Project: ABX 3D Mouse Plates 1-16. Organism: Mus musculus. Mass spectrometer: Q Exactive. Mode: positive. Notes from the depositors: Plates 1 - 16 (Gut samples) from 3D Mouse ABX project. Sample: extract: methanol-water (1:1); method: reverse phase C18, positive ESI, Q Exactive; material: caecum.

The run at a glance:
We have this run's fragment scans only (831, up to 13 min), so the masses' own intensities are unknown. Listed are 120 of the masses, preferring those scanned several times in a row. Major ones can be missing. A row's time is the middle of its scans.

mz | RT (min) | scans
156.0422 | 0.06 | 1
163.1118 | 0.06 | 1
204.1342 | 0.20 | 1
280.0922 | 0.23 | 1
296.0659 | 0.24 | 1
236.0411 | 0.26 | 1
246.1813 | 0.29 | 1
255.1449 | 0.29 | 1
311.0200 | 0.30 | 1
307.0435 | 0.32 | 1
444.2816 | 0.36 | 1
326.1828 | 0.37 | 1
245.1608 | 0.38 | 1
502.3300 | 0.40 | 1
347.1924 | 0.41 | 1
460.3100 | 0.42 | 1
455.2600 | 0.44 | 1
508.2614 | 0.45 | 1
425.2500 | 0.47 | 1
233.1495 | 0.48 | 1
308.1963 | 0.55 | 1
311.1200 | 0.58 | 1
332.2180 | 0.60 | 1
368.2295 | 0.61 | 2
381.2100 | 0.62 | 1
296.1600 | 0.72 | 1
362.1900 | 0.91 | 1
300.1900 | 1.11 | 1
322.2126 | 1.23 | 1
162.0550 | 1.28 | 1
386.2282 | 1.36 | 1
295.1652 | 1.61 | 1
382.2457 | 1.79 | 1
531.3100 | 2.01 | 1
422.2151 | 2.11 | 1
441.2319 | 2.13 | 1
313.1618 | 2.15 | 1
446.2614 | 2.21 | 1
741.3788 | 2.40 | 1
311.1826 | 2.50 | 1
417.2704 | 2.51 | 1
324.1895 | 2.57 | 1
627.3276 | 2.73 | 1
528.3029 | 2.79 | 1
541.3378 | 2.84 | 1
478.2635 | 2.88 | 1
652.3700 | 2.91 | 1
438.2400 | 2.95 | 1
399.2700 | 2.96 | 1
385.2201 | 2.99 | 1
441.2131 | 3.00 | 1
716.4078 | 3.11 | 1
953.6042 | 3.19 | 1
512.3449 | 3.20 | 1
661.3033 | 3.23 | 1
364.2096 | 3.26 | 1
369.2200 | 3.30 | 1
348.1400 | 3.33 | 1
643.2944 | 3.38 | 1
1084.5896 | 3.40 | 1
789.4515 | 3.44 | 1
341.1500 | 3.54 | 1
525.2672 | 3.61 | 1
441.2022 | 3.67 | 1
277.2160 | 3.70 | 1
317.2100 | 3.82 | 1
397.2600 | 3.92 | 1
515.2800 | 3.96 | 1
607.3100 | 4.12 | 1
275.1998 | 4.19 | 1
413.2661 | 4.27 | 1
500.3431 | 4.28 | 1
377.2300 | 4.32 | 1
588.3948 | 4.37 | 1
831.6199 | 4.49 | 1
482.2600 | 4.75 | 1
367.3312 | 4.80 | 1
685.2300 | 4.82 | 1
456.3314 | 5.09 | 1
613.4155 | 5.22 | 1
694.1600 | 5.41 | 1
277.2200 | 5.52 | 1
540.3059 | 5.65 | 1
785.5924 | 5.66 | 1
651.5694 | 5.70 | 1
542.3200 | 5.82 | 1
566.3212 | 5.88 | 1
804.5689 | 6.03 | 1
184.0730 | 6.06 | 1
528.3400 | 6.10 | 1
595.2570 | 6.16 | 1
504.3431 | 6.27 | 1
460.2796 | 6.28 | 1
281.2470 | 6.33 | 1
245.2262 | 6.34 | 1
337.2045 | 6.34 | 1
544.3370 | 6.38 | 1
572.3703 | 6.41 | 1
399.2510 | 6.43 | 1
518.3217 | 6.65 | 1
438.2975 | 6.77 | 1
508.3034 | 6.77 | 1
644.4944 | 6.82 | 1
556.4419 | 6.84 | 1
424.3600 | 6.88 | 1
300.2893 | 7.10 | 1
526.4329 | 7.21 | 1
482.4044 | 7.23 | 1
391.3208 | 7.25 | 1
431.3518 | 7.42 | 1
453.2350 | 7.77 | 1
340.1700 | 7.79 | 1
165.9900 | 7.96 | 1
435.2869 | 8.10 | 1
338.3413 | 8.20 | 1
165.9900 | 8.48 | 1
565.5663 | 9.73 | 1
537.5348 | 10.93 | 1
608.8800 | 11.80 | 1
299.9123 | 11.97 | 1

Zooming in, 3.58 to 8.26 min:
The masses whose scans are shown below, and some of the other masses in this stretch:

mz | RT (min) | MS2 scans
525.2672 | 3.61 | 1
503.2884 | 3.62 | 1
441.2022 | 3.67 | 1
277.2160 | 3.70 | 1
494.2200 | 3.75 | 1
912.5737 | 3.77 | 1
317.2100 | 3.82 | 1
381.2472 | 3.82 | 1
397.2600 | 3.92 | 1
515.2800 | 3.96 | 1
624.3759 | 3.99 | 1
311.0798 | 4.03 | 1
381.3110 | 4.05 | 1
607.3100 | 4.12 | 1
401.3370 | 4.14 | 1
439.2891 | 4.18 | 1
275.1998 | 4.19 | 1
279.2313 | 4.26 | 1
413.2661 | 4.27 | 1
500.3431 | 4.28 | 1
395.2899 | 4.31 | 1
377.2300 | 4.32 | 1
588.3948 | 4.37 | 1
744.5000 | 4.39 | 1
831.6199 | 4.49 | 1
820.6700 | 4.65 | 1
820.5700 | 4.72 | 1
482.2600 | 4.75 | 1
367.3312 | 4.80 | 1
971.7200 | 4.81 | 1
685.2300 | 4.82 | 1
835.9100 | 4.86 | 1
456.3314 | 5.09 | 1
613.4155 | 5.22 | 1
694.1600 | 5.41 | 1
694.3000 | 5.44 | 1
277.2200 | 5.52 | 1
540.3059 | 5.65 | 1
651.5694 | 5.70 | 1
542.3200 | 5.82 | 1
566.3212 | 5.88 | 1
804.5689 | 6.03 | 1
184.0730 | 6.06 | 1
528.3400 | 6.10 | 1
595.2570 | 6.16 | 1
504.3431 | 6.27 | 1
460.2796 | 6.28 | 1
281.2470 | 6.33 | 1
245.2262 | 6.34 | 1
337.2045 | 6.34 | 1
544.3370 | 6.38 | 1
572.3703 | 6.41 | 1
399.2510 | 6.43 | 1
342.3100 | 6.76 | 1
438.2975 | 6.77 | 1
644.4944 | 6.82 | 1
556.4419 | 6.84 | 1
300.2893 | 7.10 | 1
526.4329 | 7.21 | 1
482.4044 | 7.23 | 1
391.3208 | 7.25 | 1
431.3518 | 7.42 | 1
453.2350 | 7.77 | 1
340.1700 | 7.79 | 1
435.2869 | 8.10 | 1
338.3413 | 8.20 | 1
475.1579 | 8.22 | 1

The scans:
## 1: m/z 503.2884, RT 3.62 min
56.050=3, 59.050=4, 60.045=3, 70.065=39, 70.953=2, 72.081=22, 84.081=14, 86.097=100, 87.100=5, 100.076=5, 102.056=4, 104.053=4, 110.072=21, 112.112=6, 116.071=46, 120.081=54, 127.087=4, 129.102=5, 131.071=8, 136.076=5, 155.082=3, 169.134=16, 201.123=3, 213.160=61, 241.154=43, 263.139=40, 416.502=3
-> C26H39N4O6+; most likely C26H38N4O6 as [M+H]+. No structure assigned. (p = 0.90).
Peaks:
  m/z 70.065 C4H8N+
  m/z 72.081 C4H10N+
  m/z 84.081 C5H10N+
  m/z 86.097 C5H12N+
  m/z 100.076 C5H10NO+
  m/z 110.072 C5H8N3+
  m/z 112.112 C7H14N+
  m/z 116.071 C5H10NO2+
  m/z 120.081 C8H10N+
  m/z 129.102 C6H13N2O+
  m/z 131.071 C6H11O3+
  m/z 136.076 C8H10NO+
  m/z 169.134 C9H17N2O+
  m/z 213.160 C11H21N2O2+
  m/z 241.154 C12H21N2O3+
  m/z 263.139 C14H19N2O3+

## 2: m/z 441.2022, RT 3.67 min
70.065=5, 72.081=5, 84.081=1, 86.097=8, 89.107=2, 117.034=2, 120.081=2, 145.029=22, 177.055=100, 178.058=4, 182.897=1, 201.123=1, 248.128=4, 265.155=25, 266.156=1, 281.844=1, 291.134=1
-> C24H28N2O6, [M+H]+: Diferuloyl putrescine or an isomer (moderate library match). COc1cc(C=CC(=O)NCCCCNC(=O)C=Cc2ccc(O)c(OC)c2)ccc1O.
Peaks:
  m/z 117.034 C8H5O+
  m/z 145.029 C9H5O2+
  m/z 177.055 C10H9O3+
  m/z 248.128 C14H18NO3+
  m/z 265.155 C14H21N2O3+
  m/z 291.134 C15H19N2O4+

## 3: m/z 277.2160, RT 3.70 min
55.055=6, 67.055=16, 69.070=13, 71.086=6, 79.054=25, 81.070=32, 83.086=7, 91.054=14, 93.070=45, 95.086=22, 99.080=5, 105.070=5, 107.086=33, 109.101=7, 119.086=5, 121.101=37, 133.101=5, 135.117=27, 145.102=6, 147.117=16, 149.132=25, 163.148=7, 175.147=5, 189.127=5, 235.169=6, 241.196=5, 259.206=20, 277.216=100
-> Ion formula C18H29O2+; adduct and structure open. (p = 1.00).
Peaks:
  m/z 55.055 C4H7+
  m/z 67.055 C5H7+
  m/z 69.070 C5H9+
  m/z 71.086 C5H11+
  m/z 79.054 C6H7+
  m/z 81.070 C6H9+
  m/z 83.086 C6H11+
  m/z 91.054 C7H7+
  m/z 93.070 C7H9+
  m/z 95.086 C7H11+
  m/z 99.080 C6H11O+
  m/z 105.070 C8H9+
  m/z 107.086 C8H11+
  m/z 109.101 C8H13+
  m/z 119.086 C9H11+
  m/z 121.101 C9H13+
  m/z 133.101 C10H13+
  m/z 135.117 C10H15+
  m/z 145.102 C11H13+
  m/z 147.117 C11H15+
  m/z 149.132 C11H17+
  m/z 163.148 C12H19+
  m/z 175.147 C13H19+
  m/z 189.127 C13H17O+ (loss of C5H12O)
  m/z 235.169 C15H23O2+ (loss of C3H6)
  m/z 241.196 C18H25+ (loss of 2 H2O)
  m/z 259.206 C18H27O+ (loss of H2O)
  m/z 277.216 C18H29O2+ precursor

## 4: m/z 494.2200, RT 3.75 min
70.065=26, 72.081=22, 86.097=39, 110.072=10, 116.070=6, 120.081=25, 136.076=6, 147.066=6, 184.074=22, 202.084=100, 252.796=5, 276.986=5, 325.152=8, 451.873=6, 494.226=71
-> Small ions: 136.076 C8H10NO+, 120.081 C8H10N+, 116.070 C5H10NO2+, 86.097 C5H12N+, 72.081 C4H10N+, 70.065 C4H8N+. Often a marker: 120.081 (phenylalanine immonium), 70.065 (proline immonium); isomers are possible. No confident formula. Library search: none.

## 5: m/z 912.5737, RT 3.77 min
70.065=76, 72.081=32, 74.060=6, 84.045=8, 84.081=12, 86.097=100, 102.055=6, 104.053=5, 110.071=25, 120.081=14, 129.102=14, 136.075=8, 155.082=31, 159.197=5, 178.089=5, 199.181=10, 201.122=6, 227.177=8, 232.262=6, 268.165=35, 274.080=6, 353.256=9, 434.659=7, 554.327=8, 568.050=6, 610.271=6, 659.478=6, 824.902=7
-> Small ions: 155.082 C7H11N2O2+, 129.102 C6H13N2O+, 120.081 C8H10N+, 110.071 C5H8N3+, 102.055 C4H8NO2+, 86.097 C5H12N+, 84.081 C5H10N+, 84.045 C4H6NO+, 74.060 C3H8NO+, 72.081 C4H10N+, 70.065 C4H8N+. Often a marker: 110.071 (histidine immonium), 86.097 (leucine or isoleucine immonium), 70.065 (proline immonium); isomers are possible. No confident formula. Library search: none.

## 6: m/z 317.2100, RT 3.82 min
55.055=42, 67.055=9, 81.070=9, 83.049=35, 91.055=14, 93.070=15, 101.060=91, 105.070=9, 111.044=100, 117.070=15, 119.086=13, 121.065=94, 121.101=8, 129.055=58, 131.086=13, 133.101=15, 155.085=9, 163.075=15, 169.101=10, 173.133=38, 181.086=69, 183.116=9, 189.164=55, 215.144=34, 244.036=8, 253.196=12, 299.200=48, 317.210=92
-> Ion formula C20H29O3+; adduct and structure open. (p = 1.00).
Peaks:
  m/z 55.055 C4H7+
  m/z 67.055 C5H7+
  m/z 81.070 C6H9+
  m/z 83.049 C5H7O+
  m/z 91.055 C7H7+
  m/z 93.070 C7H9+
  m/z 101.060 C5H9O2+
  m/z 105.070 C8H9+
  m/z 111.044 C6H7O2+
  m/z 117.070 C9H9+
  m/z 119.086 C9H11+
  m/z 121.065 C8H9O+
  m/z 121.101 C9H13+
  m/z 129.055 C6H9O3+
  m/z 131.086 C10H11+
  m/z 133.101 C10H13+
  m/z 155.085 C12H11+
  m/z 163.075 C10H11O2+
  m/z 169.101 C13H13+
  m/z 173.133 C13H17+
  m/z 181.086 C10H13O3+
  m/z 189.164 C14H21+
  m/z 215.144 C15H19O+
  m/z 253.196 C19H25+ (loss of CH2O2 + H2O)
  m/z 299.200 C20H27O2+ (loss of H2O)
  m/z 317.210 C20H29O3+ precursor

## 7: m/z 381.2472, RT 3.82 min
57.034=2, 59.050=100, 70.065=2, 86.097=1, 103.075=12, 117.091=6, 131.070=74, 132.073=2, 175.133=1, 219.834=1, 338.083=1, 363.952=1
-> C18H37O8+; most likely C18H36O8 as [M+H]+. No structure assigned. (p = 0.96).
Peaks:
  m/z 59.050 C3H7O+
  m/z 103.075 C5H11O2+
  m/z 117.091 C6H13O2+
  m/z 131.070 C6H11O3+
Structure candidates for C18H36O8 [M+H]+, most likely first:
  CC(O)COC(C)COC(C)COC(C)COC(C)COC(C)C(=O)O (in silico): 18%
  CC(O)COC(C)COC(C)COC(C)C(=O)OC(C)COC(C)CO: 5%
  CC(O)COC(C)COC(C)COC(C)COC(C)COCCC(=O)O: 3%
  not listed: 74%

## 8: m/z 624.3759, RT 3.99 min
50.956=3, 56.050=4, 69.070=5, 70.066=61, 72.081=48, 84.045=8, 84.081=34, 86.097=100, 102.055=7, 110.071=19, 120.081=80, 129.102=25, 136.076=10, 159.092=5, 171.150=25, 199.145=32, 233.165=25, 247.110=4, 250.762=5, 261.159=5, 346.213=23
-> C34H50N5O6+; most likely C34H49N5O6 as [M+H]+. No structure assigned. (p = 0.91). Likely class: Carboxylic acids and derivatives.
Peaks:
  m/z 69.070 C5H9+
  m/z 70.066 C4H8N+
  m/z 72.081 C4H10N+
  m/z 84.045 C4H6NO+
  m/z 84.081 C5H10N+
  m/z 86.097 C5H12N+
  m/z 102.055 C4H8NO2+
  m/z 110.071 C5H8N3+
  m/z 120.081 C8H10N+
  m/z 129.102 C6H13N2O+
  m/z 136.076 C8H10NO+
  m/z 159.092 C10H11N2+
  m/z 171.150 C9H19N2O+
  m/z 199.145 C10H19N2O2+
  m/z 233.165 C14H21N2O+
  m/z 261.159 C15H21N2O2+
  m/z 346.213 C19H28N3O3+
Structure candidates for C34H49N5O6 [M+H]+, most likely first:
  CCC(C)C(NC(=O)C(Cc1ccccc1)NC(=O)C(NC(=O)C(N)C(C)C)C(C)C)C(=O)NC(Cc1ccccc1)C(=O)O (in silico): 18%
  not listed: 82%

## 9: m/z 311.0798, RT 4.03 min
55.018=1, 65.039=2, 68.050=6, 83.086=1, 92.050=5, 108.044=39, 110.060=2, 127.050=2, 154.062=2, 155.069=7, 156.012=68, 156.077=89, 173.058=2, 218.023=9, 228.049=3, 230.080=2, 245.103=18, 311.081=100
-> Neutral formula C12H14N4O4S ([M+H]+); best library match Sulfadimethoxine, SMILES O(C)c1cc(NS(=O)(=O)c2ccc(N)cc2)nc(OC)n1. Compound class: Benzene and substituted derivatives.
Peaks:
  m/z 65.039 C5H5+
  m/z 92.050 C6H6N+ (piece *c1ccc(N)cc1)
  m/z 108.044 C6H6NO+
  m/z 110.060 C6H8NO+
  m/z 127.050 C5H7N2O2+
  m/z 154.062 C6H8N3O2+ (piece *Nc1cc(OC)nc(OC)n1)
  m/z 156.012 C6H6NO2S+ (piece *S(=O)(=O)c1ccc(N)cc1)
  m/z 156.077 C6H10N3O2+ (piece *Nc1cc(OC)nc(OC)n1)
  m/z 218.023 C6H8N3O4S+ (piece *S(=O)(=O)Nc1cc(OC)nc(OC)n1)
  m/z 245.103 C12H13N4O2+ (loss of H2O2S)
  m/z 311.081 C12H15N4O4S+ precursor

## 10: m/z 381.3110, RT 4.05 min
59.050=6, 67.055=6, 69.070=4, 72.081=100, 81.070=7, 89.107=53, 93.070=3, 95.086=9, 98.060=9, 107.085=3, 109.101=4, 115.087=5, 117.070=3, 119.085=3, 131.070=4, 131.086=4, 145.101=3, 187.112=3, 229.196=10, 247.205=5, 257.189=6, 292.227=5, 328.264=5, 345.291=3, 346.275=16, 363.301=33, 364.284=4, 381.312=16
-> C22H41N2O3+; most likely C22H40N2O3 as [M+H]+. No structure assigned. (p = 0.82).
Peaks:
  m/z 59.050 C3H7O+
  m/z 67.055 C5H7+
  m/z 69.070 C5H9+
  m/z 72.081 C4H10N+
  m/z 81.070 C6H9+
  m/z 89.107 C4H13N2+
  m/z 95.086 C7H11+
  m/z 98.060 C5H8NO+
  m/z 109.101 C8H13+
  m/z 115.087 C5H11N2O+
  m/z 131.086 C10H11+
  m/z 247.205 C17H27O+
  m/z 292.227 C18H30NO2+ (loss of C4H11NO)
  m/z 328.264 C22H34NO+ (loss of 2 H2O + NH3)
  m/z 346.275 C22H36NO2+ (loss of H2O + NH3)
  m/z 363.301 C22H39N2O2+ (loss of H2O)
  m/z 381.312 C22H41N2O3+ precursor
Structure candidates for C22H40N2O3 [M+H]+, most likely first:
  CCCCCC(O)C=CC1CCC(=O)C1CCCCC(=O)NCCCCN (in silico): 11%
  not listed: 89%

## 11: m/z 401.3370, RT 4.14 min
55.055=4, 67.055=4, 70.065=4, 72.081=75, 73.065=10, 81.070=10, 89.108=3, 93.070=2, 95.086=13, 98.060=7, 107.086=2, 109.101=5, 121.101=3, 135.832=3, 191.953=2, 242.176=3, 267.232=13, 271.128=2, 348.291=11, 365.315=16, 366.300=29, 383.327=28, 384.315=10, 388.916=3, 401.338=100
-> C22H45N2O4+; most likely C22H44N2O4 as [M+H]+. No structure assigned. (p = 0.96).
Peaks:
  m/z 55.055 C4H7+
  m/z 67.055 C5H7+
  m/z 70.065 C4H8N+
  m/z 72.081 C4H10N+
  m/z 73.065 C4H9O+
  m/z 81.070 C6H9+
  m/z 89.108 C4H13N2+
  m/z 95.086 C7H11+
  m/z 98.060 C5H8NO+
  m/z 109.101 C8H13+
  m/z 121.101 C9H13+
  m/z 242.176 C13H24NO3+
  m/z 267.232 C17H31O2+
  m/z 348.291 C22H38NO2+ (loss of 2 H2O + NH3)
  m/z 365.315 C22H41N2O2+ (loss of 2 H2O)
  m/z 366.300 C22H40NO3+ (loss of H2O + NH3)
  m/z 383.327 C22H43N2O3+ (loss of H2O)
  m/z 401.338 C22H45N2O4+ precursor

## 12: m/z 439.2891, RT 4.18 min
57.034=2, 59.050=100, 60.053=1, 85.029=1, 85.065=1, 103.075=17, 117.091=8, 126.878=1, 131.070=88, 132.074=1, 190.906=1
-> C21H43O9+; most likely C21H42O9 as [M+H]+. No structure assigned. (p = 0.98).
Peaks:
  m/z 59.050 C3H7O+
  m/z 103.075 C5H11O2+
  m/z 117.091 C6H13O2+
  m/z 131.070 C6H11O3+
Structure candidates for C21H42O9 [M+H]+, most likely first:
  CC(O)COC(C)COC(C)COC(C)COC(C)COC(C)COC(C)C(=O)O (in silico): 17%
  CC(O)COC(C)COC(C)COC(C)COC(C)COC(C)COCCC(=O)O: 8%
  not listed: 75%

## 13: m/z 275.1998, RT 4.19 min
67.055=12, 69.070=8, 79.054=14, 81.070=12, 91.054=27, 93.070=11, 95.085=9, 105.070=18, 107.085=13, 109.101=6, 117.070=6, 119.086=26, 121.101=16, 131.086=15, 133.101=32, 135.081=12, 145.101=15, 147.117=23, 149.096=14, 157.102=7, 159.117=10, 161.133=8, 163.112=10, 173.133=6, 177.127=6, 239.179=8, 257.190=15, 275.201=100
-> Ion formula C18H27O2+; adduct and structure open. (p = 1.00). Likely class: Fatty Acyls.
Peaks:
  m/z 67.055 C5H7+
  m/z 69.070 C5H9+
  m/z 79.054 C6H7+
  m/z 81.070 C6H9+
  m/z 91.054 C7H7+
  m/z 93.070 C7H9+
  m/z 95.085 C7H11+
  m/z 105.070 C8H9+
  m/z 107.085 C8H11+
  m/z 109.101 C8H13+
  m/z 117.070 C9H9+
  m/z 119.086 C9H11+
  m/z 121.101 C9H13+
  m/z 131.086 C10H11+
  m/z 133.101 C10H13+
  m/z 135.081 C9H11O+
  m/z 145.101 C11H13+
  m/z 147.117 C11H15+
  m/z 149.096 C10H13O+
  m/z 157.102 C12H13+
  m/z 159.117 C12H15+
  m/z 161.133 C12H17+
  m/z 163.112 C11H15O+
  m/z 173.133 C13H17+
  m/z 177.127 C12H17O+ (loss of C6H10O)
  m/z 239.179 C18H23+ (loss of 2 H2O)
  m/z 257.190 C18H25O+ (loss of H2O)
  m/z 275.201 C18H27O2+ precursor

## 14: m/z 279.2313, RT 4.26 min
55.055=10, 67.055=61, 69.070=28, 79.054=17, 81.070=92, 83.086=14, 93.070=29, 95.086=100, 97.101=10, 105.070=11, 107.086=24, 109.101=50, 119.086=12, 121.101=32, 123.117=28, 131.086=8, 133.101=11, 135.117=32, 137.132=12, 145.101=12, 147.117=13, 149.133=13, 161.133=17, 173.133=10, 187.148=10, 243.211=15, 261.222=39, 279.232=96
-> Ion formula C18H31O2+; adduct and structure open. (p = 1.00). Likely class: Fatty Acyls.
Peaks:
  m/z 55.055 C4H7+
  m/z 67.055 C5H7+
  m/z 69.070 C5H9+
  m/z 79.054 C6H7+
  m/z 81.070 C6H9+
  m/z 83.086 C6H11+
  m/z 93.070 C7H9+
  m/z 95.086 C7H11+
  m/z 97.101 C7H13+
  m/z 105.070 C8H9+
  m/z 107.086 C8H11+
  m/z 109.101 C8H13+
  m/z 119.086 C9H11+
  m/z 121.101 C9H13+
  m/z 123.117 C9H15+
  m/z 131.086 C10H11+
  m/z 133.101 C10H13+
  m/z 135.117 C10H15+
  m/z 137.132 C10H17+
  m/z 145.101 C11H13+
  m/z 147.117 C11H15+
  m/z 149.133 C11H17+
  m/z 161.133 C12H17+
  m/z 243.211 C18H27+ (loss of 2 H2O)
  m/z 261.222 C18H29O+ (loss of H2O)
  m/z 279.232 C18H31O2+ precursor

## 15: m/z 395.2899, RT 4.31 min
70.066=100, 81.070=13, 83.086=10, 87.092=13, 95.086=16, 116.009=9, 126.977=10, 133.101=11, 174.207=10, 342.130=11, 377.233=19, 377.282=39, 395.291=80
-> Ion formula C22H39N2O4+; adduct and structure open. (p = 0.99).
Peaks:
  m/z 70.066 C4H8N+
  m/z 81.070 C6H9+
  m/z 83.086 C6H11+
  m/z 87.092 C4H11N2+
  m/z 95.086 C7H11+
  m/z 133.101 C10H13+
  m/z 377.282 C22H37N2O3+ (loss of H2O)
  m/z 395.291 C22H39N2O4+ precursor

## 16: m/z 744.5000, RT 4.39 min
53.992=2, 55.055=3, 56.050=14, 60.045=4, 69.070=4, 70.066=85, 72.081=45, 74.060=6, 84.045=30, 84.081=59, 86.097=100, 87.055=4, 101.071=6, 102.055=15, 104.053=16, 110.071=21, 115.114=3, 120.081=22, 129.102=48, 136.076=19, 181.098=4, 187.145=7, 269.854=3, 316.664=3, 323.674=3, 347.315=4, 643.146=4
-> Small ions: 136.076 C8H10NO+, 129.102 C6H13N2O+, 120.081 C8H10N+, 110.071 C5H8N3+, 102.055 C4H8NO2+, 101.071 C4H9N2O+, 86.097 C5H12N+, 84.081 C5H10N+, 84.045 C4H6NO+, 74.060 C3H8NO+, 72.081 C4H10N+, 70.066 C4H8N+, 56.050 C3H6N+. Often a marker: 136.076 (tyrosine immonium), 120.081 (phenylalanine immonium), 110.071 (histidine immonium); isomers are possible. No confident formula. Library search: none.

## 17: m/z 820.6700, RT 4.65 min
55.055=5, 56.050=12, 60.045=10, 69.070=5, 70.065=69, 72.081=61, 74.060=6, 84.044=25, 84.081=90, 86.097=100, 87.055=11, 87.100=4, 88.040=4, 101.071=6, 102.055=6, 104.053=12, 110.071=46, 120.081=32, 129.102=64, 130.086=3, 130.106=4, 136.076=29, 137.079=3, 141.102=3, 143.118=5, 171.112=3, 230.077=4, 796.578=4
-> Small ions: 136.076 C8H10NO+, 129.102 C6H13N2O+, 120.081 C8H10N+, 110.071 C5H8N3+, 102.055 C4H8NO2+, 101.071 C4H9N2O+, 87.055 C3H7N2O+, 86.097 C5H12N+, 84.081 C5H10N+, 84.044 C4H6NO+, 74.060 C3H8NO+, 72.081 C4H10N+, 70.065 C4H8N+, 69.070 C5H9+, 60.045 C2H6NO+, 56.050 C3H6N+. Often a marker: 136.076 (tyrosine immonium), 120.081 (phenylalanine immonium), 110.071 (histidine immonium); isomers are possible. No confident formula. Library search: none.

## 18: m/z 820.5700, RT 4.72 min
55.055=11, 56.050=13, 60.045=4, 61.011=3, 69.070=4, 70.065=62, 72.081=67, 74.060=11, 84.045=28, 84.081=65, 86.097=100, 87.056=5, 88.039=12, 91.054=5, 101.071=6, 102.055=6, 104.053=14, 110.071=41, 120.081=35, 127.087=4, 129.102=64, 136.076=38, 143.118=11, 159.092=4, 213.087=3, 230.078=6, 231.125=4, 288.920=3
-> Small ions: 143.118 C7H15N2O+, 136.076 C8H10NO+, 129.102 C6H13N2O+, 120.081 C8H10N+, 110.071 C5H8N3+, 102.055 C4H8NO2+, 101.071 C4H9N2O+, 88.039 C3H6NO2+, 86.097 C5H12N+, 84.081 C5H10N+, 84.045 C4H6NO+, 74.060 C3H8NO+, 72.081 C4H10N+, 70.065 C4H8N+, 56.050 C3H6N+, 55.055 C4H7+. Often a marker: 136.076 (tyrosine immonium), 120.081 (phenylalanine immonium), 110.071 (histidine immonium); isomers are possible. No confident formula. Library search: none.

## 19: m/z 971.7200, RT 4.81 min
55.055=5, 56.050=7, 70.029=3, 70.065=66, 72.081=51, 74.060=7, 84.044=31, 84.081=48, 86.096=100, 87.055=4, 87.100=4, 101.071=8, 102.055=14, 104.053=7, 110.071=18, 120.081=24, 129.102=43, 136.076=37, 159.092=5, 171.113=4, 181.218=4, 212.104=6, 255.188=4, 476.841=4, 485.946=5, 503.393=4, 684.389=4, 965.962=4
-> Small ions: 136.076 C8H10NO+, 120.081 C8H10N+, 110.071 C5H8N3+, 102.055 C4H8NO2+, 101.071 C4H9N2O+, 86.096 C5H12N+, 84.081 C5H10N+, 84.044 C4H6NO+, 74.060 C3H8NO+, 72.081 C4H10N+, 70.065 C4H8N+, 56.050 C3H6N+. Often a marker: 136.076 (tyrosine immonium), 120.081 (phenylalanine immonium), 110.071 (histidine immonium); isomers are possible. No confident formula. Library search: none.

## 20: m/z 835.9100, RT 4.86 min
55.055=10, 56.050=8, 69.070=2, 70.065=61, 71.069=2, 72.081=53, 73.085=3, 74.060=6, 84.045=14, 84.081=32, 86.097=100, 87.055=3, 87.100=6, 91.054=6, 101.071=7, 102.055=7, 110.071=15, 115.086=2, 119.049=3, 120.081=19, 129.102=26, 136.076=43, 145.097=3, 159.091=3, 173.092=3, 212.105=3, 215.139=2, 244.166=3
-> Small ions: 136.076 C8H10NO+, 129.102 C6H13N2O+, 120.081 C8H10N+, 110.071 C5H8N3+, 102.055 C4H8NO2+, 101.071 C4H9N2O+, 91.054 C7H7+, 86.097 C5H12N+, 84.081 C5H10N+, 84.045 C4H6NO+, 74.060 C3H8NO+, 72.081 C4H10N+, 70.065 C4H8N+, 56.050 C3H6N+, 55.055 C4H7+. Often a marker: 136.076 (tyrosine immonium), 120.081 (phenylalanine immonium), 86.097 (leucine or isoleucine immonium); isomers are possible. No confident formula. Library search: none.

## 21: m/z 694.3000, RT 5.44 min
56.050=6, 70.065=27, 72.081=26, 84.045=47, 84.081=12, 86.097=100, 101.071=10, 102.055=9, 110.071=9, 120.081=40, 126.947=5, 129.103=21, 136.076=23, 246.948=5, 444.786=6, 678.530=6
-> Small ions: 136.076 C8H10NO+, 129.103 C6H13N2O+, 120.081 C8H10N+, 110.071 C5H8N3+, 102.055 C4H8NO2+, 101.071 C4H9N2O+, 86.097 C5H12N+, 84.081 C5H10N+, 84.045 C4H6NO+, 72.081 C4H10N+, 70.065 C4H8N+, 56.050 C3H6N+. Often a marker: 136.076 (tyrosine immonium), 120.081 (phenylalanine immonium), 86.097 (leucine or isoleucine immonium); isomers are possible. No confident formula. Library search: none.

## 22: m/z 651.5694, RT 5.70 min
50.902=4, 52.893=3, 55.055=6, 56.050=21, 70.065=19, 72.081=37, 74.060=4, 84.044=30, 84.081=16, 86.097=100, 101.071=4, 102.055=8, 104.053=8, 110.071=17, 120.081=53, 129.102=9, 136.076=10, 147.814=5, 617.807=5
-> Small ions: 129.102 C6H13N2O+, 120.081 C8H10N+, 110.071 C5H8N3+, 102.055 C4H8NO2+, 86.097 C5H12N+, 84.081 C5H10N+, 84.044 C4H6NO+, 72.081 C4H10N+, 70.065 C4H8N+, 56.050 C3H6N+, 55.055 C4H7+. Often a marker: 120.081 (phenylalanine immonium), 110.071 (histidine immonium), 86.097 (leucine or isoleucine immonium); isomers are possible. Candidate ion formulas, none certain: C39H75N2O5+, score 0.12. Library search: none.

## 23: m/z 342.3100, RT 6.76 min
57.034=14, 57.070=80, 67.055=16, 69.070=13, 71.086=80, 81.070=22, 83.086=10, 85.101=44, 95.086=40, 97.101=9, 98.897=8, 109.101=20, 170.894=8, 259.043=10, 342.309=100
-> Small ions: 109.101 C8H13+, 97.101 C7H13+, 95.086 C7H11+, 85.101 C6H13+, 83.086 C6H11+, 81.070 C6H9+, 71.086 C5H11+, 69.070 C5H9+, 67.055 C5H7+, 57.070 C4H9+, 57.034 C3H5O+. Candidate ion formulas, none certain: C19H40N3O2+, score 0.13. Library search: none.

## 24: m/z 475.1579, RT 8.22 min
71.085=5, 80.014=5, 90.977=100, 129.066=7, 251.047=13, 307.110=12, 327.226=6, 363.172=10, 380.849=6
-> Small ions: 129.066 C5H9N2O2+, 80.014 C4H2NO+. No confident formula. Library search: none.

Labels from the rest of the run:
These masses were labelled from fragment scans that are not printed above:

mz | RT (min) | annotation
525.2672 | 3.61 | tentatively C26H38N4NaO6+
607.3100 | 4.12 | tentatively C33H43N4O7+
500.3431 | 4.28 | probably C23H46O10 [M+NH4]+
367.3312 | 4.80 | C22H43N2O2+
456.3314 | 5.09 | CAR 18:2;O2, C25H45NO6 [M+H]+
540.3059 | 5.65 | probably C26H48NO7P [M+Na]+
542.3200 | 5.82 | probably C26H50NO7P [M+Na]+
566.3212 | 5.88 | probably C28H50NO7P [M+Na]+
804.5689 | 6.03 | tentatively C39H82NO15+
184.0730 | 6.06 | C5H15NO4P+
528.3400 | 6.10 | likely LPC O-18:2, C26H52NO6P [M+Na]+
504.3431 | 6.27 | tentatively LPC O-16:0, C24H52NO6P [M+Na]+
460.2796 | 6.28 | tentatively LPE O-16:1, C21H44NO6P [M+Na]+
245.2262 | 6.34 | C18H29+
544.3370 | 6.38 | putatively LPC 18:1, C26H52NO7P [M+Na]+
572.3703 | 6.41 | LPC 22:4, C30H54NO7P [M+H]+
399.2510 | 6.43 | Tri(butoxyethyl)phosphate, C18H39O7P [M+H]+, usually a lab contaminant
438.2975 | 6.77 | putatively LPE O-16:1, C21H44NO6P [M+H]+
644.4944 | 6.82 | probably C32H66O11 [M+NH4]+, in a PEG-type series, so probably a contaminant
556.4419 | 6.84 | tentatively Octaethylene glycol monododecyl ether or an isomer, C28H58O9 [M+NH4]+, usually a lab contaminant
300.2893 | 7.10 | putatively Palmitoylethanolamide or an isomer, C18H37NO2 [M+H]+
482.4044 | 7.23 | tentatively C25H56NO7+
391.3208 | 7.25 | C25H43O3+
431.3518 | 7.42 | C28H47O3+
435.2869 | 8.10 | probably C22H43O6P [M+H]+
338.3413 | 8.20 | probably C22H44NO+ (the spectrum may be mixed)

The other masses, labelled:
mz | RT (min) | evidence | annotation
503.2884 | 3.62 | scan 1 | probably C26H38N4O6 [M+H]+
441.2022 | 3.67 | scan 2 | tentatively Diferuloyl putrescine or an isomer, C24H28N2O6 [M+H]+
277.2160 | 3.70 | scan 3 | C18H29O2+
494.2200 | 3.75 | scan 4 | unlabelled
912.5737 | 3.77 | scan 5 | unlabelled
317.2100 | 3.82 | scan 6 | C20H29O3+
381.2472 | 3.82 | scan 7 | probably C18H36O8 [M+H]+
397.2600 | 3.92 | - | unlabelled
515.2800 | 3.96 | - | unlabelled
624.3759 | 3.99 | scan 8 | probably C34H49N5O6 [M+H]+
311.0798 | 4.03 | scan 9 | putatively Sulfadimethoxine, C12H14N4O4S [M+H]+, often an added standard
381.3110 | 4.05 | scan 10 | probably C22H40N2O3 [M+H]+
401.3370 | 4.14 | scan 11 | probably C22H44N2O4 [M+H]+
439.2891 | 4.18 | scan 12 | probably C21H42O9 [M+H]+
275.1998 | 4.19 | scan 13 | C18H27O2+
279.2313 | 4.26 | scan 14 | C18H31O2+
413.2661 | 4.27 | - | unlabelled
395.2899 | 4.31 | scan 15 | C22H39N2O4+
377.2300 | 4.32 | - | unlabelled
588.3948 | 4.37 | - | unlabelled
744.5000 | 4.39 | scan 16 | unlabelled
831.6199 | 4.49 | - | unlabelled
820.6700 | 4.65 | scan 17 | unlabelled
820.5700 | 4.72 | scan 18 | unlabelled
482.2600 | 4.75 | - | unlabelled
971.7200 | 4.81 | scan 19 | unlabelled
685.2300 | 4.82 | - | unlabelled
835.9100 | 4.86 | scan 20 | unlabelled
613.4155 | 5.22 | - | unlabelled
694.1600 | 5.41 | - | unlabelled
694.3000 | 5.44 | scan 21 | unlabelled
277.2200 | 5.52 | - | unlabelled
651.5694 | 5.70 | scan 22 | unlabelled
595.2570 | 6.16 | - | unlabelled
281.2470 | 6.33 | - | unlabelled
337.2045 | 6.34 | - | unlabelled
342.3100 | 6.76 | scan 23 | unlabelled
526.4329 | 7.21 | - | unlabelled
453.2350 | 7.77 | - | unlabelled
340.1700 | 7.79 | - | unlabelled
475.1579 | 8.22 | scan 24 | unlabelled